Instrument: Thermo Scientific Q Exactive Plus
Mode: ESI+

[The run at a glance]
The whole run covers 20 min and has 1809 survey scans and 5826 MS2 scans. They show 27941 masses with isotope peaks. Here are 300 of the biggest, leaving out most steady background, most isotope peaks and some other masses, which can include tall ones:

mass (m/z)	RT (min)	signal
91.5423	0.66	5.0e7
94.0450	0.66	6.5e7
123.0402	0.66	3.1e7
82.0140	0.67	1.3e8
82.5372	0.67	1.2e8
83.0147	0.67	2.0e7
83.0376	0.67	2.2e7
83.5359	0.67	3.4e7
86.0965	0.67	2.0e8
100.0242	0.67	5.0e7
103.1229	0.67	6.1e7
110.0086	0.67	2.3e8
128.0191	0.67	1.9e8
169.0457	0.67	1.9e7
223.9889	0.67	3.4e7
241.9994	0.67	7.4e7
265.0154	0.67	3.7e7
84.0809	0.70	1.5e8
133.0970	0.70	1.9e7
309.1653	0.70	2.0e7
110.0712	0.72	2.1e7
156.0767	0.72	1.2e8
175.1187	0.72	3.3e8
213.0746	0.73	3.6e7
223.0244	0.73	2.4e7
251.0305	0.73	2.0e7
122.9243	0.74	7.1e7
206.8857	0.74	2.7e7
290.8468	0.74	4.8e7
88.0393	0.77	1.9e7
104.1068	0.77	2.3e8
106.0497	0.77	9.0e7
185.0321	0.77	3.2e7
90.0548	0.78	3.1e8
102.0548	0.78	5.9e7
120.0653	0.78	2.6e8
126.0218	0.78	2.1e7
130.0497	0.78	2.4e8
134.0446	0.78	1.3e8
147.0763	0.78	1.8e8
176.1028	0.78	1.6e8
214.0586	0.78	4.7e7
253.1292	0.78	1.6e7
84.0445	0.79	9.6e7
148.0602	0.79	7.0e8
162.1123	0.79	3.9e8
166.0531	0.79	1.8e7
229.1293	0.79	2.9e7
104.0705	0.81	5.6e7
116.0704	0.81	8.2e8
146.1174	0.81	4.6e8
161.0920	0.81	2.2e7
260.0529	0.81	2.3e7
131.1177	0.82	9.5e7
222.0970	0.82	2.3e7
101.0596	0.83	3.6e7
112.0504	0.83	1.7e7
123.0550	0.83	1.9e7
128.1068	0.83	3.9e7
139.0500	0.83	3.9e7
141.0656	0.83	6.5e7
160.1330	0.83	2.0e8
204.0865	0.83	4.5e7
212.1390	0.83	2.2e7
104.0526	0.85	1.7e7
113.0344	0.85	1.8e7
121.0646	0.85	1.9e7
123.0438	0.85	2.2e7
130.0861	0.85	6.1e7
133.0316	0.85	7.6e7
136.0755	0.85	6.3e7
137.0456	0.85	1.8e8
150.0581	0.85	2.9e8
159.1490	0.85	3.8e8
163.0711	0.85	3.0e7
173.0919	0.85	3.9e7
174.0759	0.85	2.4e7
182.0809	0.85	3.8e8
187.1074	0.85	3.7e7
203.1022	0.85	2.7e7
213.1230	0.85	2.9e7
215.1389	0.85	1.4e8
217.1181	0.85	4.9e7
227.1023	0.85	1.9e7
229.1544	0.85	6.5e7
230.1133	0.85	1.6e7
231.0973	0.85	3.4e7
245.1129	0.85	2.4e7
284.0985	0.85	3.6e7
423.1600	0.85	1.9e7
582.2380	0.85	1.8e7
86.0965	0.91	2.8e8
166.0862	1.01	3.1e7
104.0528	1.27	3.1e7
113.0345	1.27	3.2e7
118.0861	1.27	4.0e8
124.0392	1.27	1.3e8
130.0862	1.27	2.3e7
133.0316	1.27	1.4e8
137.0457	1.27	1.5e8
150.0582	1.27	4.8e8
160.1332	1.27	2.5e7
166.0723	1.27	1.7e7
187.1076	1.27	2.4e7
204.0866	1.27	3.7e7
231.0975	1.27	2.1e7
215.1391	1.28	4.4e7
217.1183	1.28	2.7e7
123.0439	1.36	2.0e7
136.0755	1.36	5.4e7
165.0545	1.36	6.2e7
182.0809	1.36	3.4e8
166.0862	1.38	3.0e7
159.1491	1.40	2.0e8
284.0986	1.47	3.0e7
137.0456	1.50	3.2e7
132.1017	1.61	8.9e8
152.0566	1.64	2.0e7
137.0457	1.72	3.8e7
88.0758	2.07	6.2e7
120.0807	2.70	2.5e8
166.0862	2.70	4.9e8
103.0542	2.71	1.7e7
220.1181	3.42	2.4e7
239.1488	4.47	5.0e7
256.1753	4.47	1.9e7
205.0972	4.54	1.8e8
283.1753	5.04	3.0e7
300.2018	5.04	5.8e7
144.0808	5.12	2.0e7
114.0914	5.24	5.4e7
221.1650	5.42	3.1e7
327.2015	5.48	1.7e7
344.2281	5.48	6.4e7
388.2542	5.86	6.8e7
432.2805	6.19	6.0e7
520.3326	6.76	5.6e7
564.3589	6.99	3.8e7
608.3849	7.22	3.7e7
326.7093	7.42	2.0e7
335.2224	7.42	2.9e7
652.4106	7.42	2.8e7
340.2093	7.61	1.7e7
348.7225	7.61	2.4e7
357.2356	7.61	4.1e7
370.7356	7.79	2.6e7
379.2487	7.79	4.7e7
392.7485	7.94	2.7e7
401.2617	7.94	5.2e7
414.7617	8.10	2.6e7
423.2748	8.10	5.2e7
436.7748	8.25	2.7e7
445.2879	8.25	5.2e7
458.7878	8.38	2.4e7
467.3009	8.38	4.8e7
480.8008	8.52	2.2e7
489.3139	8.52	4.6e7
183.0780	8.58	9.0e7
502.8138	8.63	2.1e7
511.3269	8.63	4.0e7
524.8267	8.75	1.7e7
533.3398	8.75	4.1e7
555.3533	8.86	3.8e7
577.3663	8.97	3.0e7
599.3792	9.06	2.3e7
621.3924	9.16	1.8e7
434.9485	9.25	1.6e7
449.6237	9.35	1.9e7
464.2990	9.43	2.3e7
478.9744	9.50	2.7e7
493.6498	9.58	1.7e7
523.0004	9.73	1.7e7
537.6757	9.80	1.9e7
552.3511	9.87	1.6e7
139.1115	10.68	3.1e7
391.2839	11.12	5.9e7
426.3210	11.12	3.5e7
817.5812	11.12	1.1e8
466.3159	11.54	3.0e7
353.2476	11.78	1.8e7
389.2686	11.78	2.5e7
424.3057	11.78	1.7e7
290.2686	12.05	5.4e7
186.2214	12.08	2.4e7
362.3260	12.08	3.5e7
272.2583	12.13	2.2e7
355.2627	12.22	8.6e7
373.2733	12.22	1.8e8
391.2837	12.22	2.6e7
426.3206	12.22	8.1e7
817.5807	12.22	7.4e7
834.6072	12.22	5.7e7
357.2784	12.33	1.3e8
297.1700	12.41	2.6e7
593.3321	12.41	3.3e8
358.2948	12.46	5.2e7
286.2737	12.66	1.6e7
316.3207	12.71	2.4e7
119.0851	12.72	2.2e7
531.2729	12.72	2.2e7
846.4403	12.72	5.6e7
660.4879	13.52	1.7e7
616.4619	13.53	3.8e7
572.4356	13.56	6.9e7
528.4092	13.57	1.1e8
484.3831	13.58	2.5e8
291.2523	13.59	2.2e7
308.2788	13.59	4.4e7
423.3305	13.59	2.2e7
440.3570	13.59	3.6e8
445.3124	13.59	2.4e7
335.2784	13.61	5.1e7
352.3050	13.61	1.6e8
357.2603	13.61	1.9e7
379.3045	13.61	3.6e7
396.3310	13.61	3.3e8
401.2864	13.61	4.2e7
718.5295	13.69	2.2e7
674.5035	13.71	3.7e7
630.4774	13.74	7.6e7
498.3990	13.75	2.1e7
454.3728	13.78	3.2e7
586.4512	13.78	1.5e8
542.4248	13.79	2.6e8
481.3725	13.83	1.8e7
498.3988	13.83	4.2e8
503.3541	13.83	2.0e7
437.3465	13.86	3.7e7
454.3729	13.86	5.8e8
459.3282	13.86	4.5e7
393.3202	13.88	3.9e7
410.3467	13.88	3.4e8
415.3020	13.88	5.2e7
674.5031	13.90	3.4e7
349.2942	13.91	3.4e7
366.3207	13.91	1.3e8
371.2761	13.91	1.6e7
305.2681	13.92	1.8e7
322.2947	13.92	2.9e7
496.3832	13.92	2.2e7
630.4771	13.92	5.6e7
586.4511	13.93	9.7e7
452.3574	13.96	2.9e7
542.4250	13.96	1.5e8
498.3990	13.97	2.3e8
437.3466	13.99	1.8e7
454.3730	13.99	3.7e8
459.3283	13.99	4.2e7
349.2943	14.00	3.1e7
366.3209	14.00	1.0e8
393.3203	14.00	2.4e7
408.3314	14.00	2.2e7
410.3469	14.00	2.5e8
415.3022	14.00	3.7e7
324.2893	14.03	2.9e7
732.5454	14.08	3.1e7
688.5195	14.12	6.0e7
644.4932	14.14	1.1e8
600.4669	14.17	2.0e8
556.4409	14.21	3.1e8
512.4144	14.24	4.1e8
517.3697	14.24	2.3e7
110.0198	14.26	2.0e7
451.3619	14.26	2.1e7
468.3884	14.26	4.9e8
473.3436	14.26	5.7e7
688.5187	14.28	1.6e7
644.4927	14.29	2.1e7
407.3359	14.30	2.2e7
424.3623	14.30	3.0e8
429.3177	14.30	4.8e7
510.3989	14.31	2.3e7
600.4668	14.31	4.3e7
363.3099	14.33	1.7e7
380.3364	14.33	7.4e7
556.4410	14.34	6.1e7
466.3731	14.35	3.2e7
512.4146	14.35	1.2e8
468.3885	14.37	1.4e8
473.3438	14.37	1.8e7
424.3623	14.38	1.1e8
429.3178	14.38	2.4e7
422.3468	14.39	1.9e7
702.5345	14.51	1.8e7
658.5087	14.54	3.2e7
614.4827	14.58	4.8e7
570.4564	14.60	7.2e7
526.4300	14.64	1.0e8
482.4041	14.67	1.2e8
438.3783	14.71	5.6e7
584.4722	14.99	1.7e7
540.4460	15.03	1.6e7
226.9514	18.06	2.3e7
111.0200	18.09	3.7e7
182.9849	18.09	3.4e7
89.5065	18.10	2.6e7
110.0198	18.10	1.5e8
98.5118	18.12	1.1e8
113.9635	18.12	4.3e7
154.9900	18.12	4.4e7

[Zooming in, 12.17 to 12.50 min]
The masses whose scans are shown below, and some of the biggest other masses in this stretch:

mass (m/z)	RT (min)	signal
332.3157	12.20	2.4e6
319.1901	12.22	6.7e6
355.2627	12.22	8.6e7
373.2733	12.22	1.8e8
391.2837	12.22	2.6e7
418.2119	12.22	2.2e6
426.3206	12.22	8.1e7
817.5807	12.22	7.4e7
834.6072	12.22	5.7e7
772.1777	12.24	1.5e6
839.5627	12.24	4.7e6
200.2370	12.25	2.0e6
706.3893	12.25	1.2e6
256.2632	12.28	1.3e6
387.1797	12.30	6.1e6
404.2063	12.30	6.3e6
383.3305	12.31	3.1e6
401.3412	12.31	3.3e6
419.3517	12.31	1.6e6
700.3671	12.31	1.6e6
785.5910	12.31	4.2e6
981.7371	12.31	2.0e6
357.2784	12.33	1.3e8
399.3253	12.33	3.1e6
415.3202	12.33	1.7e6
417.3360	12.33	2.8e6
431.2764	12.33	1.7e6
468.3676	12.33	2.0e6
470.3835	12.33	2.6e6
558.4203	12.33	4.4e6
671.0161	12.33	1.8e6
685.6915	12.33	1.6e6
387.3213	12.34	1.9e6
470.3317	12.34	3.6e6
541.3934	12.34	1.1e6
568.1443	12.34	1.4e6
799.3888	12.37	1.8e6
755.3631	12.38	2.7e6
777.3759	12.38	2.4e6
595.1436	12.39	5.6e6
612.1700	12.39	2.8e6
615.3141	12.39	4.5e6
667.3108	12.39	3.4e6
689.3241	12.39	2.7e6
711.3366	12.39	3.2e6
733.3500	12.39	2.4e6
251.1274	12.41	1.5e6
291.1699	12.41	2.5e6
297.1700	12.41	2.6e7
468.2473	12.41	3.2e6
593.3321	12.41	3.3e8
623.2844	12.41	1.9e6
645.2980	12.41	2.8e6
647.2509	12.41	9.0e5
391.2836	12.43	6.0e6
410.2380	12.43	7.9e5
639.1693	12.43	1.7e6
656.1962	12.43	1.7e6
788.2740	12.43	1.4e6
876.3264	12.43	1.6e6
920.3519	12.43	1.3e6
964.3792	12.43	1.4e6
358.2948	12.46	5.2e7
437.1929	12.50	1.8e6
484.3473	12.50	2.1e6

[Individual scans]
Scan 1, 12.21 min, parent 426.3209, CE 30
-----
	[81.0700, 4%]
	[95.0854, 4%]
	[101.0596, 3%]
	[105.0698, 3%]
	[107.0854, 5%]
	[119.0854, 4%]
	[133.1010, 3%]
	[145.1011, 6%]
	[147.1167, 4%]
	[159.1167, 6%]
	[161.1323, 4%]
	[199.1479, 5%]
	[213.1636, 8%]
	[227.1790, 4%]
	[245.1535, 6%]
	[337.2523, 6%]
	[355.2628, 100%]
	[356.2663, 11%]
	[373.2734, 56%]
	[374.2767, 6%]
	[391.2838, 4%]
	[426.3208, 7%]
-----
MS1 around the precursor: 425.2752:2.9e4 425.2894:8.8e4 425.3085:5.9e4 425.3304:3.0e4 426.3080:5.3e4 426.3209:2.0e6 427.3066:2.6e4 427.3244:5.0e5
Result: Neutral formula C24H40O5 ([M+NH4]+); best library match cholic acid, SMILES CC(CCC(=O)O)C1CCC2C3C(O)CC4CC(O)CCC4(C)C3CC(O)C12C. Regioisomers cannot be ruled out by MS2. Class: Lipids and lipid-like molecules > Steroids and steroid derivatives.
Peaks:
- m/z 81.0700 C6H9+
- m/z 95.0854 C7H11+
- m/z 101.0596 C5H9O2+ (*C(C)CCC(=O)O)
- m/z 105.0698 C8H9+
- m/z 107.0854 C8H11+
- m/z 119.0854 C9H11+
- m/z 145.1011 C11H13+
- m/z 147.1167 C11H15+
- m/z 159.1167 C12H15+
- m/z 161.1323 C12H17+
- m/z 199.1479 C15H19+
- m/z 213.1636 C16H21+
- m/z 227.1790 C17H23+
- m/z 337.2523 C24H33O+
- m/z 355.2628 C24H35O2+
- m/z 373.2734 C24H37O3+ (loss of 2 H2O + NH3)
- m/z 391.2838 C24H39O4+ (loss of H2O + NH3)
- m/z 426.3208 precursor

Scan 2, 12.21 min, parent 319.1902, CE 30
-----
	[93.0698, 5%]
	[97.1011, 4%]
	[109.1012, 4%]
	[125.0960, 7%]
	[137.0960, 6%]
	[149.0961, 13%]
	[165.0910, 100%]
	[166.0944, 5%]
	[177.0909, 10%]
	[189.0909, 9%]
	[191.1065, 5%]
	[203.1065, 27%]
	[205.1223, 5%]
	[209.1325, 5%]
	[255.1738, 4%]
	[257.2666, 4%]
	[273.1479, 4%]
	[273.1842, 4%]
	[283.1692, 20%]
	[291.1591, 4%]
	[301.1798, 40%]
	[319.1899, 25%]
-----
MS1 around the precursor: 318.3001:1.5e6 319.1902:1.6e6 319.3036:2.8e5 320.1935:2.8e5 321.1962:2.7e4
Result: The ion is C19H27O4+.
Peaks:
- m/z 93.0698 C7H9+
- m/z 97.1011 C7H13+
- m/z 125.0960 C8H13O+
- m/z 137.0960 C9H13O+
- m/z 149.0961 C10H13O+
- m/z 165.0910 C10H13O2+
- m/z 177.0909 C11H13O2+
- m/z 189.0909 C12H13O2+
- m/z 191.1065 C12H15O2+
- m/z 203.1065 C13H15O2+
- m/z 205.1223 C13H17O2+
- m/z 209.1325 C16H17+
- m/z 273.1479 C17H21O3+ (loss of C2H6O)
- m/z 273.1842 C18H25O2+ (loss of CH2O2)
- m/z 283.1692 C19H23O2+ (loss of 2 H2O)
- m/z 291.1591 C17H23O4+ (loss of C2H4)
- m/z 301.1798 C19H25O3+ (loss of H2O)
- m/z 319.1899 precursor

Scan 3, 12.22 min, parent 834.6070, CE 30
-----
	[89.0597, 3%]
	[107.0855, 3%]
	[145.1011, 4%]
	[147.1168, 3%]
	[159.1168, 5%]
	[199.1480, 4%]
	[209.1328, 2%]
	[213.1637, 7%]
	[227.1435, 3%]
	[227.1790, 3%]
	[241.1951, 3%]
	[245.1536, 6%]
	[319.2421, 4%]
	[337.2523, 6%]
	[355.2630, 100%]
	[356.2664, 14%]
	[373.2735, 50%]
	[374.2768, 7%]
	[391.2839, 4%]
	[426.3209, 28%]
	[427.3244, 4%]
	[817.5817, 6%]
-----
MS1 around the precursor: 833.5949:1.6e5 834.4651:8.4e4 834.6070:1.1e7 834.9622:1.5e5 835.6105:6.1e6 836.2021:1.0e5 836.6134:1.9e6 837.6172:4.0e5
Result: Appears at about the same time as scan 1, and together they fit one molecule, C24H40O5, as [M+NH4]+ there and [2M+NH4]+ here. So this ion is probably C48H84NO10+.
Peaks:
- m/z 159.1168 C12H15+
- m/z 199.1480 C15H19+
- m/z 213.1637 C16H21+
- m/z 245.1536 C16H21O2+
- m/z 319.2421 C24H31+
- m/z 337.2523 C24H33O+
- m/z 355.2630 C24H35O2+
- m/z 373.2735 C24H37O3+
- m/z 426.3209 C24H44NO5+
- m/z 817.5817 C48H81O10+ (loss of NH3)

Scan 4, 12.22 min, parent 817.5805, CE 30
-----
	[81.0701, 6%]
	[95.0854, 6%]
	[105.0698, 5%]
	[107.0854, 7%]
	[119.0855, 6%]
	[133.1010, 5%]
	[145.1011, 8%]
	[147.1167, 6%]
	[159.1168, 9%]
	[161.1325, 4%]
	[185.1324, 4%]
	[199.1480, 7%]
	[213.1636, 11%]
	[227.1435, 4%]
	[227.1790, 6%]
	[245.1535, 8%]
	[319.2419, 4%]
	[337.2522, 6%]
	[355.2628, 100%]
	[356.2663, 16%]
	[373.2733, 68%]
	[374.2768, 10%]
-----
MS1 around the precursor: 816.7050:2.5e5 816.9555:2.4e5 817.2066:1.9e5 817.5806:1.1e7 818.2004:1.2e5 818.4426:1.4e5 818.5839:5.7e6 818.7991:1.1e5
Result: Elutes with scan 1, and together they fit one molecule, C24H40O5, as [M+NH4]+ there and [2M+H]+ here. The ion is then C48H81O10+.
Peaks:
- m/z 81.0701 C6H9+
- m/z 95.0854 C7H11+
- m/z 105.0698 C8H9+
- m/z 107.0854 C8H11+
- m/z 119.0855 C9H11+
- m/z 145.1011 C11H13+
- m/z 147.1167 C11H15+
- m/z 159.1168 C12H15+
- m/z 161.1325 C12H17+
- m/z 185.1324 C14H17+
- m/z 199.1480 C15H19+
- m/z 213.1636 C16H21+
- m/z 227.1435 C16H19O+
- m/z 227.1790 C17H23+
- m/z 245.1535 C16H21O2+
- m/z 319.2419 C24H31+
- m/z 337.2522 C24H33O+
- m/z 355.2628 C24H35O2+
- m/z 373.2733 C24H37O3+

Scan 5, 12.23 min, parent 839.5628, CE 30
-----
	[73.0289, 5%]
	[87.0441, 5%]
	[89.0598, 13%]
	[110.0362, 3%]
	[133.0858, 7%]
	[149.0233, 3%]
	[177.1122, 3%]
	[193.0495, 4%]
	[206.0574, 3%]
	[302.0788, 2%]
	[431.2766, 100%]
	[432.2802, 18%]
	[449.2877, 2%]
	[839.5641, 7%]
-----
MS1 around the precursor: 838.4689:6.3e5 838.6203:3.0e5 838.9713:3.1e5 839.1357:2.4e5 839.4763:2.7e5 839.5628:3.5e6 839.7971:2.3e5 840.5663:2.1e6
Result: Elutes with scan 1, and the two masses fit one molecule, C24H40O5, as [M+NH4]+ there and [2M+Na]+ here. The ion is then C48H80NaO10+.
Peaks:
- m/z 73.0289 C3H5O2+
- m/z 87.0441 C4H7O2+
- m/z 193.0495 C10H9O4+
- m/z 431.2766 C24H40NaO5+
- m/z 839.5641 precursor

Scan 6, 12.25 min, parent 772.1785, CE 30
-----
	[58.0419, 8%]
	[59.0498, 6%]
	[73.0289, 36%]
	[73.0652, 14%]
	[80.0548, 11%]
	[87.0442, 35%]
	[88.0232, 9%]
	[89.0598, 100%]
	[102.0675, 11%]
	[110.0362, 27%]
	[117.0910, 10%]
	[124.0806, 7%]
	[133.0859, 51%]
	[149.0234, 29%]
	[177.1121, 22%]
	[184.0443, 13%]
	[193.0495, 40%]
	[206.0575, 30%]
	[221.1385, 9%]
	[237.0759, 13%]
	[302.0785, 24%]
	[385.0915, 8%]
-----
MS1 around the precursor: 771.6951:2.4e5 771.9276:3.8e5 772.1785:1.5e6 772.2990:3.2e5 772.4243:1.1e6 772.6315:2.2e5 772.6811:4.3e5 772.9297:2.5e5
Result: Small ions: 117.0910 C6H13O2+, 89.0598 C4H9O2+, 87.0442 C4H7O2+, 73.0652 C4H9O+, 73.0289 C3H5O2+, 59.0498 C3H7O+. The spectrum may be mixed.

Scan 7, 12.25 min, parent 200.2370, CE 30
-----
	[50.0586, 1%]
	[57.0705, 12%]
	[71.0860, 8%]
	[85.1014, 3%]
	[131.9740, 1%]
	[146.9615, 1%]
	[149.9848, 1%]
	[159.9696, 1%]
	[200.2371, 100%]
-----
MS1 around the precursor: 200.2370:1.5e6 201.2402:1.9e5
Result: The ion is C13H30N+. Likely class: Organonitrogen compounds.
Peaks:
- m/z 57.0705 C4H9+
- m/z 71.0860 C5H11+
- m/z 85.1014 C6H13+
- m/z 200.2371 precursor

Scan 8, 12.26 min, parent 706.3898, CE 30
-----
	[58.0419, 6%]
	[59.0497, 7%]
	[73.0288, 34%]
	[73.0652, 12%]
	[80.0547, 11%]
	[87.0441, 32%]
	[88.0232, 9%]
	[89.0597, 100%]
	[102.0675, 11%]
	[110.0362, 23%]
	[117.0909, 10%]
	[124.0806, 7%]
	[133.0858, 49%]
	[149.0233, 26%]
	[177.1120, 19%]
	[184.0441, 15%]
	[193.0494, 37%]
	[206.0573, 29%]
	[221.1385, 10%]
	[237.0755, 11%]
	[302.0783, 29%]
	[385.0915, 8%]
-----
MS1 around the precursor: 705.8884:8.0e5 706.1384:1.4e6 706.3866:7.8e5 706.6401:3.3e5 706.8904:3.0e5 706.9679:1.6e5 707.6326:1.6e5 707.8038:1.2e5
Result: Small ions: 117.0909 C6H13O2+, 89.0597 C4H9O2+, 87.0441 C4H7O2+, 73.0652 C4H9O+, 73.0288 C3H5O2+, 59.0497 C3H7O+. The spectrum may be mixed.

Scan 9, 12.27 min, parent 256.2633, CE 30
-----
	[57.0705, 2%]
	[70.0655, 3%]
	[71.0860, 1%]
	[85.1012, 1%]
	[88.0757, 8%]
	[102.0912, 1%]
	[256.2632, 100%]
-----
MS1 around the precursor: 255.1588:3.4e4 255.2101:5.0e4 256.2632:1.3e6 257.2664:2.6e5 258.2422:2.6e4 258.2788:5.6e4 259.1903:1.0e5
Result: C16H33NO, seen as [M+H]+. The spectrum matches 4-Dodecylmorpholine, C(CCCCCCCCCC)CN1CCOCC1 (MSI level 2). Chain, branch and double-bond positions are not determined.
Peaks:
- m/z 57.0705 C4H9+
- m/z 70.0655 C4H8N+
- m/z 71.0860 C5H11+
- m/z 88.0757 C4H10NO+
- m/z 102.0912 C5H12NO+
- m/z 256.2632 precursor

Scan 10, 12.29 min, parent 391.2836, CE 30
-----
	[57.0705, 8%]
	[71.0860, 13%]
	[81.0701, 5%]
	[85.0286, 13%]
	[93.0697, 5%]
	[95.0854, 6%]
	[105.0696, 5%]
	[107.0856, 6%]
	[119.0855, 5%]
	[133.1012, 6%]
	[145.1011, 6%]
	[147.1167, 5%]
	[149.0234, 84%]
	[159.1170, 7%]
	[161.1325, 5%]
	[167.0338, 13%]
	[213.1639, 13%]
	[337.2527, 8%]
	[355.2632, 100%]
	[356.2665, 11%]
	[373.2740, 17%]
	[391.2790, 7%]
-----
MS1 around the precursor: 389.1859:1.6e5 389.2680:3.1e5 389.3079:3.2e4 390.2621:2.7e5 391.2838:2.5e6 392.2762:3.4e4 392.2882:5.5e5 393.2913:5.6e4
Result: Elutes with scan 1, and together they fit one molecule, C24H40O5, as [M+NH4]+ there and [M+H-H2O]+ here. That would make the ion C24H39O4+.
Peaks:
- m/z 57.0705 C4H9+
- m/z 71.0860 C5H11+
- m/z 81.0701 C6H9+
- m/z 85.0286 C4H5O2+
- m/z 93.0697 C7H9+
- m/z 95.0854 C7H11+
- m/z 105.0696 C8H9+
- m/z 107.0856 C8H11+
- m/z 119.0855 C9H11+
- m/z 145.1011 C11H13+
- m/z 147.1167 C11H15+
- m/z 149.0234 C8H5O3+
- m/z 159.1170 C12H15+
- m/z 161.1325 C12H17+
- m/z 167.0338 C8H7O4+
- m/z 213.1639 C16H21+
- m/z 337.2527 C24H33O+ (loss of 3 H2O)
- m/z 355.2632 C24H35O2+ (loss of 2 H2O)
- m/z 373.2740 C24H37O3+ (loss of H2O)

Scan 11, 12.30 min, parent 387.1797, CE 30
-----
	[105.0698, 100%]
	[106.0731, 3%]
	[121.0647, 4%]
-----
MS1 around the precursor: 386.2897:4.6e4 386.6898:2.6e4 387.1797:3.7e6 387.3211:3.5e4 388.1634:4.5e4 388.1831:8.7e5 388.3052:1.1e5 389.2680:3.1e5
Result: [M+H]+ of C22H26O6; best candidate, uncertain: Cc1ccc(C2OC3COC(c4ccc(C)cc4)OC3C(C(O)CO)O2)cc1.
Peaks:
- m/z 105.0698 C8H9+
Chance of each structure for C22H26O6 [M+H]+:
- Cc1ccc(C2OC3COC(c4ccc(C)cc4)OC3C(C(O)CO)O2)cc1, p=0.51
- Cc1ccc(C2OCC(C3OC(c4ccc(C)cc4)OC3C(O)CO)O2)cc1, p=0.05
- Cc1ccc(C2OCC(C(O)C(O)C3COC(c4ccc(C)cc4)O3)O2)cc1, p=0.04
- something else, p=0.40

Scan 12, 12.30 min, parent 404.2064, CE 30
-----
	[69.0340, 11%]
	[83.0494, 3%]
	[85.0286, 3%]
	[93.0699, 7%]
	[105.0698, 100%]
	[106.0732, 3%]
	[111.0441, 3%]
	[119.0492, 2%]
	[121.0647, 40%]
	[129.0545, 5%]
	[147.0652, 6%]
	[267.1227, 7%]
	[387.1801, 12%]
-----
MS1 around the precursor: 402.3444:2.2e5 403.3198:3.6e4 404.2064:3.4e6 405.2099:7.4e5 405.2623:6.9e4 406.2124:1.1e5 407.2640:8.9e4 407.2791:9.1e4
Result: Elutes with scan 11, and together they fit one molecule, C22H26O6, as [M+H]+ there and [M+NH4]+ here. So this ion is probably C22H30NO6+.
Peaks:
- m/z 69.0340 C4H5O+
- m/z 93.0699 C7H9+
- m/z 105.0698 C8H9+
- m/z 121.0647 C8H9O+
- m/z 129.0545 C6H9O3+
- m/z 147.0652 C6H11O4+
- m/z 267.1227 C14H19O5+
- m/z 387.1801 C22H27O6+ (loss of NH3)
Chance of each structure for C22H26O6 [M+NH4]+:
- Cc1ccc(C2OC3COC(c4ccc(C)cc4)OC3C(C(O)CO)O2)cc1, p=0.47
- Cc1ccc(C2OCC(C(O)C(O)C3COC(c4ccc(C)cc4)O3)O2)cc1, p=0.09
- Cc1ccccc1C1OC2COC(c3ccccc3C)OC2C(C(O)CO)O1, p=0.04
- Cc1ccc(C2OCC(C3OC(c4ccc(C)cc4)OC3C(O)CO)O2)cc1, p=0.03
- something else, p=0.37

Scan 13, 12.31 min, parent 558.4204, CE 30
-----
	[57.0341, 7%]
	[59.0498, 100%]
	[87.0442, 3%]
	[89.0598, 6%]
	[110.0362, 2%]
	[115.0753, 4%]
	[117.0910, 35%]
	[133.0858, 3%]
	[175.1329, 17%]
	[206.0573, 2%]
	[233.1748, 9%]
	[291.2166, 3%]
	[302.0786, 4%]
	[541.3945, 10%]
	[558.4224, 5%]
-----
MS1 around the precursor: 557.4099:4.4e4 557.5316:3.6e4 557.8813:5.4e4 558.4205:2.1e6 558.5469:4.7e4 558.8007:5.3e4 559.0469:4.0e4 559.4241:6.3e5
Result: Best structure, with high confidence: PPG (9), CC(O)COC(C)COC(C)COC(C)COC(C)COC(C)COC(C)COC(C)COC(C)CO (C27H56O10, [M+NH4]+). Likely class: Organooxygen compounds.
Peaks:
- m/z 57.0341 C3H5O+
- m/z 59.0498 C3H7O+
- m/z 89.0598 C4H9O2+ (*COC(C)CO)
- m/z 117.0910 C6H13O2+
- m/z 175.1329 C9H19O3+
- m/z 233.1748 C12H25O4+
- m/z 541.3945 C27H57O10+ (loss of NH3)
- m/z 558.4224 precursor
Chance of each structure for C27H56O10 [M+NH4]+:
- PPG (9), CC(O)COC(C)COC(C)COC(C)COC(C)COC(C)COC(C)COC(C)COC(C)CO, p=0.94
- something else, p=0.06

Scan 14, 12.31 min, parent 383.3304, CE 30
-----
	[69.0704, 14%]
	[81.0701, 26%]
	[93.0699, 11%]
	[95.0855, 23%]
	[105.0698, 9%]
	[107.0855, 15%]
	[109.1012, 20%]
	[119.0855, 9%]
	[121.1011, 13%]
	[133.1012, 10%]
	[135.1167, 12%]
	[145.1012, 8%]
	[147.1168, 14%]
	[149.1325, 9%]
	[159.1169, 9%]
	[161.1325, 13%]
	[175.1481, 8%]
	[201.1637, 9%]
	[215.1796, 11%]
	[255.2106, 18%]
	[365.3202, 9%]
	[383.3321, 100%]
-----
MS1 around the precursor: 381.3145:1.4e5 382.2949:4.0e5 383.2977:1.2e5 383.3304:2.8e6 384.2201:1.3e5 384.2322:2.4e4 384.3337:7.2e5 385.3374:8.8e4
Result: The ion is C27H43O+. Likely class: Steroids and steroid derivatives.
Peaks:
- m/z 69.0704 C5H9+
- m/z 81.0701 C6H9+
- m/z 93.0699 C7H9+
- m/z 95.0855 C7H11+
- m/z 105.0698 C8H9+
- m/z 107.0855 C8H11+
- m/z 109.1012 C8H13+
- m/z 119.0855 C9H11+
- m/z 121.1011 C9H13+
- m/z 135.1167 C10H15+
- m/z 145.1012 C11H13+
- m/z 147.1168 C11H15+
- m/z 149.1325 C11H17+
- m/z 159.1169 C12H15+
- m/z 161.1325 C12H17+
- m/z 175.1481 C13H19+
- m/z 201.1637 C15H21+
- m/z 215.1796 C16H23+
- m/z 255.2106 C19H27+
- m/z 365.3202 C27H41+ (loss of H2O)
- m/z 383.3321 precursor
Chance of each structure for C27H46O3 [M+H-2H2O]+:
- Dihydroxycholesterol, CC(CCCC(C)C1CCC2C3CC=C4CC(O)CCC4(C)C3CCC12C)C(O)O, p=0.10
- Dormantinol, CC(CO)CCC(O)C(C)C1CCC2C3CC=C4CC(O)CCC4(C)C3CCC12C, p=0.06
- 24,26-dihydroxycholesterol, CC(CO)C(O)CCC(C)C1CCC2C3CC=C4CC(O)CCC4(C)C3CCC12C, p=0.04
- 25,27-Dihydroxycholesterol, CC(CCCC(C)(O)CO)C1CCC2C3CC=C4CC(O)CCC4(C)C3CCC12C, p=0.03
- something else, p=0.77

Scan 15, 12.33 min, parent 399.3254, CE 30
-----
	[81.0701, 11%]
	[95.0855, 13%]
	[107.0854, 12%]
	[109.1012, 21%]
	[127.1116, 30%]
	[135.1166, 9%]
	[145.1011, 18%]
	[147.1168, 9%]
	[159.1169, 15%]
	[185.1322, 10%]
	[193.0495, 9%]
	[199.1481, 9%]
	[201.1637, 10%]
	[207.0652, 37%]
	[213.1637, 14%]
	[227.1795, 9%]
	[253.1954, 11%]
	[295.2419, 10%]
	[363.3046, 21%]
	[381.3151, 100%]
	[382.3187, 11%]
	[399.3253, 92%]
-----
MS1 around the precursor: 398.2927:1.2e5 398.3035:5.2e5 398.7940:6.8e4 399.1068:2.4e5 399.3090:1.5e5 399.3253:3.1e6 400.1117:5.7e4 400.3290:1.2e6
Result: The ion is C27H43O2+. Likely class: Steroids and steroid derivatives.
Peaks:
- m/z 81.0701 C6H9+
- m/z 95.0855 C7H11+
- m/z 107.0854 C8H11+
- m/z 109.1012 C8H13+
- m/z 127.1116 C8H15O+
- m/z 135.1166 C10H15+
- m/z 145.1011 C11H13+
- m/z 147.1168 C11H15+
- m/z 159.1169 C12H15+
- m/z 185.1322 C14H17+
- m/z 199.1481 C15H19+
- m/z 201.1637 C15H21+
- m/z 213.1637 C16H21+
- m/z 227.1795 C17H23+
- m/z 253.1954 C19H25+
- m/z 295.2419 C22H31+
- m/z 363.3046 C27H39+ (loss of 2 H2O)
- m/z 381.3151 C27H41O+ (loss of H2O)
- m/z 399.3253 precursor

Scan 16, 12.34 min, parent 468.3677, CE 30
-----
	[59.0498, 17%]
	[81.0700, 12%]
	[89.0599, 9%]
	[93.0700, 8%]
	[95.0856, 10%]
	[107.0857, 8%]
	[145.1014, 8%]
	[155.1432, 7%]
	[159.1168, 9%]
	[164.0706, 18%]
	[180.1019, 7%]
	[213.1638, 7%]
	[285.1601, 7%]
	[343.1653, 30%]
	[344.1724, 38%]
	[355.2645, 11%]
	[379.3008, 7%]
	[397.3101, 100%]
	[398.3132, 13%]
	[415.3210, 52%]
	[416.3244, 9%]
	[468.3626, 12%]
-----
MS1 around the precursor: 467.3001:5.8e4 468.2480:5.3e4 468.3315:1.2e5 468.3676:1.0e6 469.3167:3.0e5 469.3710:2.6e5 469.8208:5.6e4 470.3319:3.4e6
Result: Best ion formula, uncertain: C27H50NO5+. Likely class: Steroids and steroid derivatives.
Peaks:
- m/z 59.0498 C3H7O+
- m/z 81.0700 C6H9+
- m/z 93.0700 C7H9+
- m/z 95.0856 C7H11+
- m/z 107.0857 C8H11+
- m/z 145.1014 C11H13+
- m/z 155.1432 C10H19O+
- m/z 159.1168 C12H15+
- m/z 164.0706 C9H10NO2+
- m/z 180.1019 C10H14NO2+
- m/z 213.1638 C16H21+
- m/z 355.2645 C24H35O2+
- m/z 379.3008 C27H39O+
- m/z 397.3101 C27H41O2+
- m/z 415.3210 C27H43O3+ (loss of 2 H2O + NH3)

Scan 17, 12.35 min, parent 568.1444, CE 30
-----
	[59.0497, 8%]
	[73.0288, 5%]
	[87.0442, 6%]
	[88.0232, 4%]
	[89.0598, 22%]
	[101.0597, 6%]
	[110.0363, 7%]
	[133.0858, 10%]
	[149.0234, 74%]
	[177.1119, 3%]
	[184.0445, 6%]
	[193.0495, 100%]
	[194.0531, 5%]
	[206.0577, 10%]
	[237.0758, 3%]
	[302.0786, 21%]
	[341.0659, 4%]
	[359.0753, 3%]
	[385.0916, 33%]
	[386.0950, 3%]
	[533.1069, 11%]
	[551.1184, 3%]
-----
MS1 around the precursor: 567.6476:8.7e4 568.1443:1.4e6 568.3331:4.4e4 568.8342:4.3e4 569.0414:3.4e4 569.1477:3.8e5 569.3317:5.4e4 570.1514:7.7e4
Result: [M+NH4]+ of C28H22O12; a weak lead is O=C(O)c1ccc(C(=O)OCCOC(=O)c2ccc(C(=O)OCCOC(=O)c3ccc(C(=O)O)cc3)cc2)cc1 or something close to it. Likely class: Carboxylic acids and derivatives.
Peaks:
- m/z 59.0497 C3H7O+
- m/z 73.0288 C3H5O2+
- m/z 87.0442 C4H7O2+
- m/z 89.0598 C4H9O2+
- m/z 101.0597 C5H9O2+
- m/z 149.0234 C8H5O3+
- m/z 184.0445 C4H10NO7+
- m/z 193.0495 C10H9O4+
- m/z 206.0577 C11H10O4+•
- m/z 302.0786 C16H14O6+•
- m/z 341.0659 C18H13O7+
- m/z 385.0916 C20H17O8+
- m/z 533.1069 C28H21O11+ (loss of H2O + NH3)
Chance of each structure for C28H22O12 [M+NH4]+:
- O=C(O)c1ccc(C(=O)OCCOC(=O)c2ccc(C(=O)OCCOC(=O)c3ccc(C(=O)O)cc3)cc2)cc1, p=0.35
- O=C(O)c1ccccc1C(=O)OCCOC(=O)c1ccccc1C(=O)OCCOC(=O)c1ccccc1C(=O)O (in silico), p=0.04
- something else, p=0.61

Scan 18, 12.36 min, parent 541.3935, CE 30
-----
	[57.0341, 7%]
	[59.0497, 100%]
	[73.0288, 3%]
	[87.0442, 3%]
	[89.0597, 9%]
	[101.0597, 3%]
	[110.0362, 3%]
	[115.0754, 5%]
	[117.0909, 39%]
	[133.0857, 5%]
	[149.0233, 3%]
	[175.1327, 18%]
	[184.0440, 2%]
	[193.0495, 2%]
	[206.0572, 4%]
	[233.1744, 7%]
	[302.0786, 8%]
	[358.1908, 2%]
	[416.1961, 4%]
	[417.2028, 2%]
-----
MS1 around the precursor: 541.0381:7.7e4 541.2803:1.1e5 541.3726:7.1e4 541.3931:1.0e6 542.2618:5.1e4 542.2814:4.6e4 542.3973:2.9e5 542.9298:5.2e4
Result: Elutes with scan 13, and together they fit one molecule, C27H56O10, as [M+NH4]+ there and [M+H]+ here. Formula C27H56O10, ion [M+H]+. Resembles PPG (9) (CC(O)COC(C)COC(C)COC(C)COC(C)COC(C)COC(C)COC(C)COC(C)CO) but not peak for peak; possibly an isomer. (Organooxygen compounds).
Peaks:
- m/z 57.0341 C3H5O+
- m/z 59.0497 C3H7O+
- m/z 115.0754 C6H11O2+
- m/z 117.0909 C6H13O2+
- m/z 175.1327 C9H19O3+
- m/z 233.1744 C12H25O4+

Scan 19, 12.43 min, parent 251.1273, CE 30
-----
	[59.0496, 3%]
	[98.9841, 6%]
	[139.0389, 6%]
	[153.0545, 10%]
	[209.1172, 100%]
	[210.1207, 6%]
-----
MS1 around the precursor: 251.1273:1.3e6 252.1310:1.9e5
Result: The ion is C14H19O4+.
Peaks:
- m/z 139.0389 C7H7O3+
- m/z 153.0545 C8H9O3+ (loss of C6H10O)
- m/z 209.1172 C12H17O3+ (loss of C2H2O)
Chance of each structure:
- CCCCCc1oc(CCC(=O)O)c(C(=O)O)c1C as [M+H-H2O]+, p=0.12
- (7-methoxy-2,2-dimethyl-3,4-dihydrochromen-6-yl) acetate, COc1cc2c(cc1OC(C)=O)CCC(C)(C)O2 as [M+H]+, p=0.10
- something else, p=0.78

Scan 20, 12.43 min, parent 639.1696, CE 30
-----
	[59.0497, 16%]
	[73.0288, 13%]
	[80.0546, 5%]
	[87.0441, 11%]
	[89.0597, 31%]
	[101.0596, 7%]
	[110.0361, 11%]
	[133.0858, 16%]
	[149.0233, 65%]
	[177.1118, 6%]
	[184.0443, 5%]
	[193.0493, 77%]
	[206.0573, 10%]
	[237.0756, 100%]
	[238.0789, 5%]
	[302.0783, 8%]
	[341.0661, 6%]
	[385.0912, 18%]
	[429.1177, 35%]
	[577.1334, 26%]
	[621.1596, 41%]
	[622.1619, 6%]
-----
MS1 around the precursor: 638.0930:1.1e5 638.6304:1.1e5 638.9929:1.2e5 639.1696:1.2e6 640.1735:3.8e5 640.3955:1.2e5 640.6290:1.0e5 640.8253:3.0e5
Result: [M+H]+ of C32H30O14; a weak lead is O=C(OCCO)c1ccc(C(=O)OCCOC(=O)c2ccc(C(=O)OCCOC(=O)c3ccc(C(=O)OCCO)cc3)cc2)cc1 or something close to it.
Peaks:
- m/z 59.0497 C3H7O+
- m/z 73.0288 C3H5O2+
- m/z 87.0441 C4H7O2+
- m/z 89.0597 C4H9O2+
- m/z 101.0596 C5H9O2+
- m/z 110.0361 C6H6O2+•
- m/z 149.0233 C8H5O3+
- m/z 177.1118 C8H17O4+
- m/z 193.0493 C10H9O4+
- m/z 237.0756 C12H13O5+
- m/z 341.0661 C18H13O7+
- m/z 385.0912 C20H17O8+
- m/z 429.1177 C22H21O9+
- m/z 577.1334 C30H25O12+ (loss of C2H6O2)
- m/z 621.1596 C32H29O13+ (loss of H2O)
Chance of each structure for C32H30O14 [M+H]+:
- O=C(OCCO)c1ccc(C(=O)OCCOC(=O)c2ccc(C(=O)OCCOC(=O)c3ccc(C(=O)OCCO)cc3)cc2)cc1, p=0.41
- O=C(OCCO)c1cccc(C(=O)OCCOC(=O)c2ccc(C(=O)OCCOC(=O)c3cccc(C(=O)OCCO)c3)cc2)c1, p=0.04
- something else, p=0.55

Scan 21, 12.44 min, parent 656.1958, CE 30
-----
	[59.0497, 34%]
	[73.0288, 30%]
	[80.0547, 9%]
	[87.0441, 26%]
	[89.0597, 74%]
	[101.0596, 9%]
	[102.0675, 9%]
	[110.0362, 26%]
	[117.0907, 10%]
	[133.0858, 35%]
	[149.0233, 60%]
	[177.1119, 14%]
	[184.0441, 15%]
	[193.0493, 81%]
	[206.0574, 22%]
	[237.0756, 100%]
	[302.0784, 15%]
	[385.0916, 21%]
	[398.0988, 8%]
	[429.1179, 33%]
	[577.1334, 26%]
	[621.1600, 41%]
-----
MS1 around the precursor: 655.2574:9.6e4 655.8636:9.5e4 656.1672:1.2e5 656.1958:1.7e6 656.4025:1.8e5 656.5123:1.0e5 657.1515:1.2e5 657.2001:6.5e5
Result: Elutes with scan 20, and the two masses fit one molecule, C32H30O14, as [M+H]+ there and [M+NH4]+ here. [M+NH4]+ of C32H30O14; a weak lead is O=C(OCCO)c1ccc(C(=O)OCCOC(=O)c2ccc(C(=O)OCCOC(=O)c3ccc(C(=O)OCCO)cc3)cc2)cc1 or something close to it.
Peaks:
- m/z 59.0497 C3H7O+
- m/z 73.0288 C3H5O2+
- m/z 87.0441 C4H7O2+
- m/z 89.0597 C4H9O2+
- m/z 101.0596 C5H9O2+
- m/z 110.0362 C6H6O2+•
- m/z 117.0907 C6H13O2+
- m/z 149.0233 C8H5O3+
- m/z 177.1119 C8H17O4+
- m/z 193.0493 C10H9O4+
- m/z 206.0574 C11H10O4+•
- m/z 237.0756 C12H13O5+
- m/z 302.0784 C16H14O6+•
- m/z 385.0916 C20H17O8+
- m/z 429.1179 C22H21O9+
- m/z 577.1334 C30H25O12+
- m/z 621.1600 C32H29O13+ (loss of H2O + NH3)
Chance of each structure for C32H30O14 [M+NH4]+:
- O=C(OCCO)c1ccc(C(=O)OCCOC(=O)c2ccc(C(=O)OCCOC(=O)c3ccc(C(=O)OCCO)cc3)cc2)cc1, p=0.41
- O=C(OCCO)c1cccc(C(=O)OCCOC(=O)c2ccc(C(=O)OCCOC(=O)c3cccc(C(=O)OCCO)c3)cc2)c1, p=0.07
- something else, p=0.52

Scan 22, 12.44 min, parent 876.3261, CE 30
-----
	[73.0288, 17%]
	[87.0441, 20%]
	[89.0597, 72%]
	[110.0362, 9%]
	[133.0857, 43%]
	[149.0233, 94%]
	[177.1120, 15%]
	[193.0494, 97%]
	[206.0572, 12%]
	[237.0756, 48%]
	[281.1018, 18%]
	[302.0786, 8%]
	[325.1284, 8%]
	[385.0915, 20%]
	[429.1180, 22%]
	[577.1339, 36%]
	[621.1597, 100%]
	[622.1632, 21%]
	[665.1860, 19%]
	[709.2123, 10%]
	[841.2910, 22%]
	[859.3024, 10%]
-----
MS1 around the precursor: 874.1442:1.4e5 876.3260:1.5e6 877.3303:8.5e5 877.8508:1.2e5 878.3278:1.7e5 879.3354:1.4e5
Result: Likely formula C42H50O19 ([M+NH4]+, ion C42H54NO19+).
Peaks:
- m/z 73.0288 C3H5O2+
- m/z 87.0441 C4H7O2+
- m/z 89.0597 C4H9O2+
- m/z 149.0233 C8H5O3+
- m/z 177.1120 C8H17O4+
- m/z 193.0494 C10H9O4+
- m/z 206.0572 C11H10O4+•
- m/z 237.0756 C12H13O5+
- m/z 281.1018 C14H17O6+
- m/z 325.1284 C16H21O7+
- m/z 385.0915 C20H17O8+
- m/z 429.1180 C22H21O9+
- m/z 841.2910 C42H49O18+ (loss of H2O + NH3)
- m/z 859.3024 C42H51O19+ (loss of NH3)
Chance of each structure for C42H50O19 [M+NH4]+:
- O=C(OCCOCCO)c1ccc(C(=O)OCCOCCOC(=O)c2ccc(C(=O)OCCOCCOC(=O)c3ccc(C(=O)OCCOCCOCCO)cc3)cc2)cc1 (in silico), p=0.17
- something else, p=0.83

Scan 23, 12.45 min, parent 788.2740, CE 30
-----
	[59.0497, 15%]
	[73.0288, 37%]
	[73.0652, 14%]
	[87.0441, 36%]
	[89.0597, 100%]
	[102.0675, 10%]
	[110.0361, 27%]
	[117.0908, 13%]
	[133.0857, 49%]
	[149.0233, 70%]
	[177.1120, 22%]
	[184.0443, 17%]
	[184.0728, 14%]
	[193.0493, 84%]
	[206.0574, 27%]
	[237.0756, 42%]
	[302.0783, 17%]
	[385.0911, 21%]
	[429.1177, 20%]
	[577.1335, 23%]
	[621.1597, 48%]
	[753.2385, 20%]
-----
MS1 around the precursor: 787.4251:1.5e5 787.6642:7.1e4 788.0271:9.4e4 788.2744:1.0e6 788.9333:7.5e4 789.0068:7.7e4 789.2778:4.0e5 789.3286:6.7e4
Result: Likely formula C38H42O17 ([M+NH4]+, ion C38H46NO17+).
Peaks:
- m/z 59.0497 C3H7O+
- m/z 73.0288 C3H5O2+
- m/z 73.0652 C4H9O+
- m/z 87.0441 C4H7O2+
- m/z 89.0597 C4H9O2+
- m/z 110.0361 C6H6O2+•
- m/z 117.0908 C6H13O2+
- m/z 149.0233 C8H5O3+
- m/z 177.1120 C8H17O4+
- m/z 184.0443 C4H10NO7+
- m/z 193.0493 C10H9O4+
- m/z 206.0574 C11H10O4+•
- m/z 237.0756 C12H13O5+
- m/z 302.0783 C16H14O6+•
- m/z 385.0911 C20H17O8+
- m/z 429.1177 C22H21O9+
- m/z 753.2385 C38H41O16+ (loss of H2O + NH3)

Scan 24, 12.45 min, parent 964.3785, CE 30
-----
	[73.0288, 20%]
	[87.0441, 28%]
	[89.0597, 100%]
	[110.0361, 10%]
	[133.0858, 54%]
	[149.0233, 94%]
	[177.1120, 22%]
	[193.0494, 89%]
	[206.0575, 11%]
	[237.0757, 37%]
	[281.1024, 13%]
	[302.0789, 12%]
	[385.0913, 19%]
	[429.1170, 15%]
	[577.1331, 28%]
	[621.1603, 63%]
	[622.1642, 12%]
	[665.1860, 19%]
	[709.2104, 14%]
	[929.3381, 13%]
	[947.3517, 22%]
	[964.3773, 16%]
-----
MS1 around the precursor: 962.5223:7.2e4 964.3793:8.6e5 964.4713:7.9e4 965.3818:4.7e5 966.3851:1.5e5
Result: Likely formula C46H58O21 ([M+NH4]+, ion C46H62NO21+).
Peaks:
- m/z 73.0288 C3H5O2+
- m/z 87.0441 C4H7O2+
- m/z 89.0597 C4H9O2+
- m/z 149.0233 C8H5O3+
- m/z 177.1120 C8H17O4+
- m/z 193.0494 C10H9O4+
- m/z 206.0575 C11H10O4+•
- m/z 237.0757 C12H13O5+
- m/z 281.1024 C14H17O6+
- m/z 302.0789 C16H14O6+•
- m/z 385.0913 C20H17O8+
- m/z 429.1170 C22H21O9+
- m/z 947.3517 C46H59O21+ (loss of NH3)
- m/z 964.3773 precursor
Chance of each structure for C46H58O21 [M+NH4]+:
- O=C(OCCOCCOCCO)c1ccc(C(=O)OCCOCCOC(=O)c2ccc(C(=O)OCCOCCOC(=O)c3ccc(C(=O)OCCOCCOCCOCCO)cc3)cc2)cc1 (in silico), p=0.06
- O=C(OCCOCCO)c1ccc(C(=O)OCCOCCOC(=O)c2ccc(C(=O)OCCOCCOC(=O)c3ccc(C(=O)OCCOCCOCCOCCOCCO)cc3)cc2)cc1 (in silico), p=0.06
- something else, p=0.88

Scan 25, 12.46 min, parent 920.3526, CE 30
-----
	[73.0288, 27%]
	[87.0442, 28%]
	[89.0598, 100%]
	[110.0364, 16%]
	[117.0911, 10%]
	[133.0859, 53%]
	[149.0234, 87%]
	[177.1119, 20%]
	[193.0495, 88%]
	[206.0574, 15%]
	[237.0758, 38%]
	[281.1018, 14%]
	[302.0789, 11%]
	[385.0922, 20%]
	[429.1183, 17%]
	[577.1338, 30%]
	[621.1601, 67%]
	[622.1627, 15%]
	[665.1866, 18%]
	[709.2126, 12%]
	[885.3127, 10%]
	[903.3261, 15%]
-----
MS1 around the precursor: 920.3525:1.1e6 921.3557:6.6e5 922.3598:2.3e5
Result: Best ion formula, uncertain: C44H58NO20+.
Peaks:
- m/z 73.0288 C3H5O2+
- m/z 87.0442 C4H7O2+
- m/z 89.0598 C4H9O2+
- m/z 110.0364 C6H6O2+•
- m/z 117.0911 C6H13O2+
- m/z 149.0234 C8H5O3+
- m/z 177.1119 C8H17O4+
- m/z 193.0495 C10H9O4+
- m/z 206.0574 C11H10O4+•
- m/z 237.0758 C12H13O5+
- m/z 281.1018 C14H17O6+
- m/z 302.0789 C16H14O6+•
- m/z 385.0922 C20H17O8+
- m/z 429.1183 C22H21O9+
- m/z 903.3261 C44H55O20+ (loss of NH3)

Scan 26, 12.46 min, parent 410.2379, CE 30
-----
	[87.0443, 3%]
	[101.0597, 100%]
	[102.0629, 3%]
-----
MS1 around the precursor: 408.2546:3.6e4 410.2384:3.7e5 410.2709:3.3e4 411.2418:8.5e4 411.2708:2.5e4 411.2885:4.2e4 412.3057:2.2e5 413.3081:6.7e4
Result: Best formula C18H32O9 as [M+NH4]+; not identified further.
Peaks:
- m/z 101.0597 C5H9O2+

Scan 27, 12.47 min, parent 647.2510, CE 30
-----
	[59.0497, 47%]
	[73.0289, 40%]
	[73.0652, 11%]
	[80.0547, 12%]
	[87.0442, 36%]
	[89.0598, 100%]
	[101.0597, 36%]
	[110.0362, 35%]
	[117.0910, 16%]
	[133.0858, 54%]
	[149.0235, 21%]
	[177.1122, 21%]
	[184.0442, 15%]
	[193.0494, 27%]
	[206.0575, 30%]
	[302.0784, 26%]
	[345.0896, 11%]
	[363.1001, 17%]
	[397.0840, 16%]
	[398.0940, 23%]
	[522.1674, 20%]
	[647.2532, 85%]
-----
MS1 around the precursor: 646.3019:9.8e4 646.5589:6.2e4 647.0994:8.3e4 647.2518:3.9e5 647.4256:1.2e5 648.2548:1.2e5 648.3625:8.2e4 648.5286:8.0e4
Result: Small ions: 117.0910 C6H13O2+, 101.0597 C5H9O2+, 89.0598 C4H9O2+, 87.0442 C4H7O2+, 73.0652 C4H9O+, 73.0289 C3H5O2+, 59.0497 C3H7O+. Ranked ion formulas (unconfirmed): C24H43N2O18+ 0.09. The spectrum may be mixed.

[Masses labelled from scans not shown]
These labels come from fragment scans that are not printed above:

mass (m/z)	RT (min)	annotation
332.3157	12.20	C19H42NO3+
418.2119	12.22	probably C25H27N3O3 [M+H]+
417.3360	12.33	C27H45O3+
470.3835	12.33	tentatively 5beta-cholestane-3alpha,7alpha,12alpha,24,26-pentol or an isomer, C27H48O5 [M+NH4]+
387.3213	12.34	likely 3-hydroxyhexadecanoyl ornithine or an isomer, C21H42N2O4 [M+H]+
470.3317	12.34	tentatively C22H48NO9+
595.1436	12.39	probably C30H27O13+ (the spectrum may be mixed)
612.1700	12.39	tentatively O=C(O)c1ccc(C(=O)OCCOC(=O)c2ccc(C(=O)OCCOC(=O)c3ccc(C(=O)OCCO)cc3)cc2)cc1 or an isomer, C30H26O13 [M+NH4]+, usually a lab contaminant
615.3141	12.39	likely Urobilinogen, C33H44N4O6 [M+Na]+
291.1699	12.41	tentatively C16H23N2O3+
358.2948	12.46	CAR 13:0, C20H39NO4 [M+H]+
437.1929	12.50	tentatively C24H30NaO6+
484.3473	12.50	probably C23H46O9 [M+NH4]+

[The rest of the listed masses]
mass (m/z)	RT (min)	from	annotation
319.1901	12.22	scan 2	C19H27O4+
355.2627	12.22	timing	probably an in-source fragment of the molecule that gives 426.3206 (putatively cholic acid)
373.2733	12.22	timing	probably [M+H-2H2O]+ of the molecule that gives 426.3206 (putatively cholic acid)
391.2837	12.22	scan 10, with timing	probably [M+H-H2O]+ of the molecule that gives 426.3206 (putatively cholic acid)
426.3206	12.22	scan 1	putatively cholic acid, C24H40O5 [M+NH4]+
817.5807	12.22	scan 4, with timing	probably [2M+H]+ of the molecule that gives 426.3206 (putatively cholic acid)
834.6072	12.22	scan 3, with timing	probably [2M+NH4]+ of the molecule that gives 426.3206 (putatively cholic acid)
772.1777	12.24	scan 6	unknown
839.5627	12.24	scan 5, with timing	probably [2M+Na]+ of the molecule that gives 426.3206 (putatively cholic acid)
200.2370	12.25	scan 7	C13H30N+
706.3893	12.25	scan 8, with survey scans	probably an isotope peak of 705.8873
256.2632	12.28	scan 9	putatively 4-Dodecylmorpholine or an isomer, C16H33NO [M+H]+, usually a lab contaminant
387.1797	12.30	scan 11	tentatively Cc1ccc(C2OC3COC(c4ccc(C)cc4)OC3C(C(O)CO)O2)cc1, C22H26O6 [M+H]+
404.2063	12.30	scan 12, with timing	probably [M+NH4]+ of the molecule that gives 387.1797 (C22H26O6)
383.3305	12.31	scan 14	C27H43O+
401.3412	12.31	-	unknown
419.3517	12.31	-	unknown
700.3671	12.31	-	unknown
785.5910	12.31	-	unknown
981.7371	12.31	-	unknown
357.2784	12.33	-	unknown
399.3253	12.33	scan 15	C27H43O2+
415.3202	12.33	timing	probably an in-source fragment of the molecule that gives 468.3676 (tentatively C27H50NO5+)
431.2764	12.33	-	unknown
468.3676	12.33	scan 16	tentatively C27H50NO5+
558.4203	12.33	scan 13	PPG (9), C27H56O10 [M+NH4]+, usually a lab contaminant
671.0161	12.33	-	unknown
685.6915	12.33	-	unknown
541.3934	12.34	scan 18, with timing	probably [M+H]+ of the molecule that gives 558.4203 (PPG (9)), usually a lab contaminant
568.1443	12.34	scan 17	tentatively O=C(O)c1ccc(C(=O)OCCOC(=O)c2ccc(C(=O)OCCOC(=O)c3ccc(C(=O)O)cc3)cc2)cc1 or an isomer, C28H22O12 [M+NH4]+, usually a lab contaminant
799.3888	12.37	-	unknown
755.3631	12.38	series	probably an ethoxylated polymer, in a series with steps of C2H4O
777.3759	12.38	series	probably an ethoxylated polymer, in a series with steps of C2H4O
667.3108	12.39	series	probably an ethoxylated polymer, in a series with steps of C2H4O
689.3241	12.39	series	probably an ethoxylated polymer, in a series with steps of C2H4O
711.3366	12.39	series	probably an ethoxylated polymer, in a series with steps of C2H4O
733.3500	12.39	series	probably an ethoxylated polymer, in a series with steps of C2H4O
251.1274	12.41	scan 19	C14H19O4+
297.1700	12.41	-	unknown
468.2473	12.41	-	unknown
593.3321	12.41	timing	probably [M+H]+ of the molecule that gives 615.3141 (likely Urobilinogen)
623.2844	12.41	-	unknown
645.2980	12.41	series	probably an ethoxylated polymer, in a series with steps of C2H4O
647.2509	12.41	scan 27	unknown
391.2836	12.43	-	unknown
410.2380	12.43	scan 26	probably C18H32O9 [M+NH4]+
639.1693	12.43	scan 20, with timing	probably [M+H]+ of the molecule that gives 656.1962 (C32H30O14), usually a lab contaminant
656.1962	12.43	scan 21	tentatively O=C(OCCO)c1ccc(C(=O)OCCOC(=O)c2ccc(C(=O)OCCOC(=O)c3ccc(C(=O)OCCO)cc3)cc2)cc1 or an isomer, C32H30O14 [M+NH4]+, usually a lab contaminant
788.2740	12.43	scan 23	probably C38H42O17 [M+NH4]+
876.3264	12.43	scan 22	probably C42H50O19 [M+NH4]+
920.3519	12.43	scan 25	tentatively C44H58NO20+
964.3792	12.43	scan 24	probably C46H58O21 [M+NH4]+

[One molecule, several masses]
- At 12.22 min, 7 masses probably come from one molecule, putatively cholic acid (C24H40O5): 426.3206 [M+NH4]+, 391.2837 [M+H-H2O]+, 373.2733 [M+H-2H2O]+, 817.5807 [2M+H]+, 839.5627 [2M+Na]+, 834.6072 [2M+NH4]+ and 355.2627 fragment.
- At 12.30 min, 2 masses probably come from one molecule, tentatively Cc1ccc(C2OC3COC(c4ccc(C)cc4)OC3C(C(O)CO)O2)cc1 (C22H26O6): 387.1797 [M+H]+ and 404.2063 [M+NH4]+.
- At 12.33 min, 2 masses probably come from one molecule, PPG (9) (C27H56O10), usually a lab contaminant: 558.4203 [M+NH4]+ and 541.3934 [M+H]+.
- At 12.39 min, 2 masses probably come from one molecule, likely Urobilinogen (C33H44N4O6): 615.3141 [M+Na]+ and 593.3321 [M+H]+.
- At 12.43 min, 2 masses probably come from one molecule, tentatively O=C(OCCO)c1ccc(C(=O)OCCOC(=O)c2ccc(C(=O)OCCOC(=O)c3ccc(C(=O)OCCO)cc3)cc2)cc1 or an isomer (C32H30O14), usually a lab contaminant: 656.1962 [M+NH4]+ and 639.1693 [M+H]+.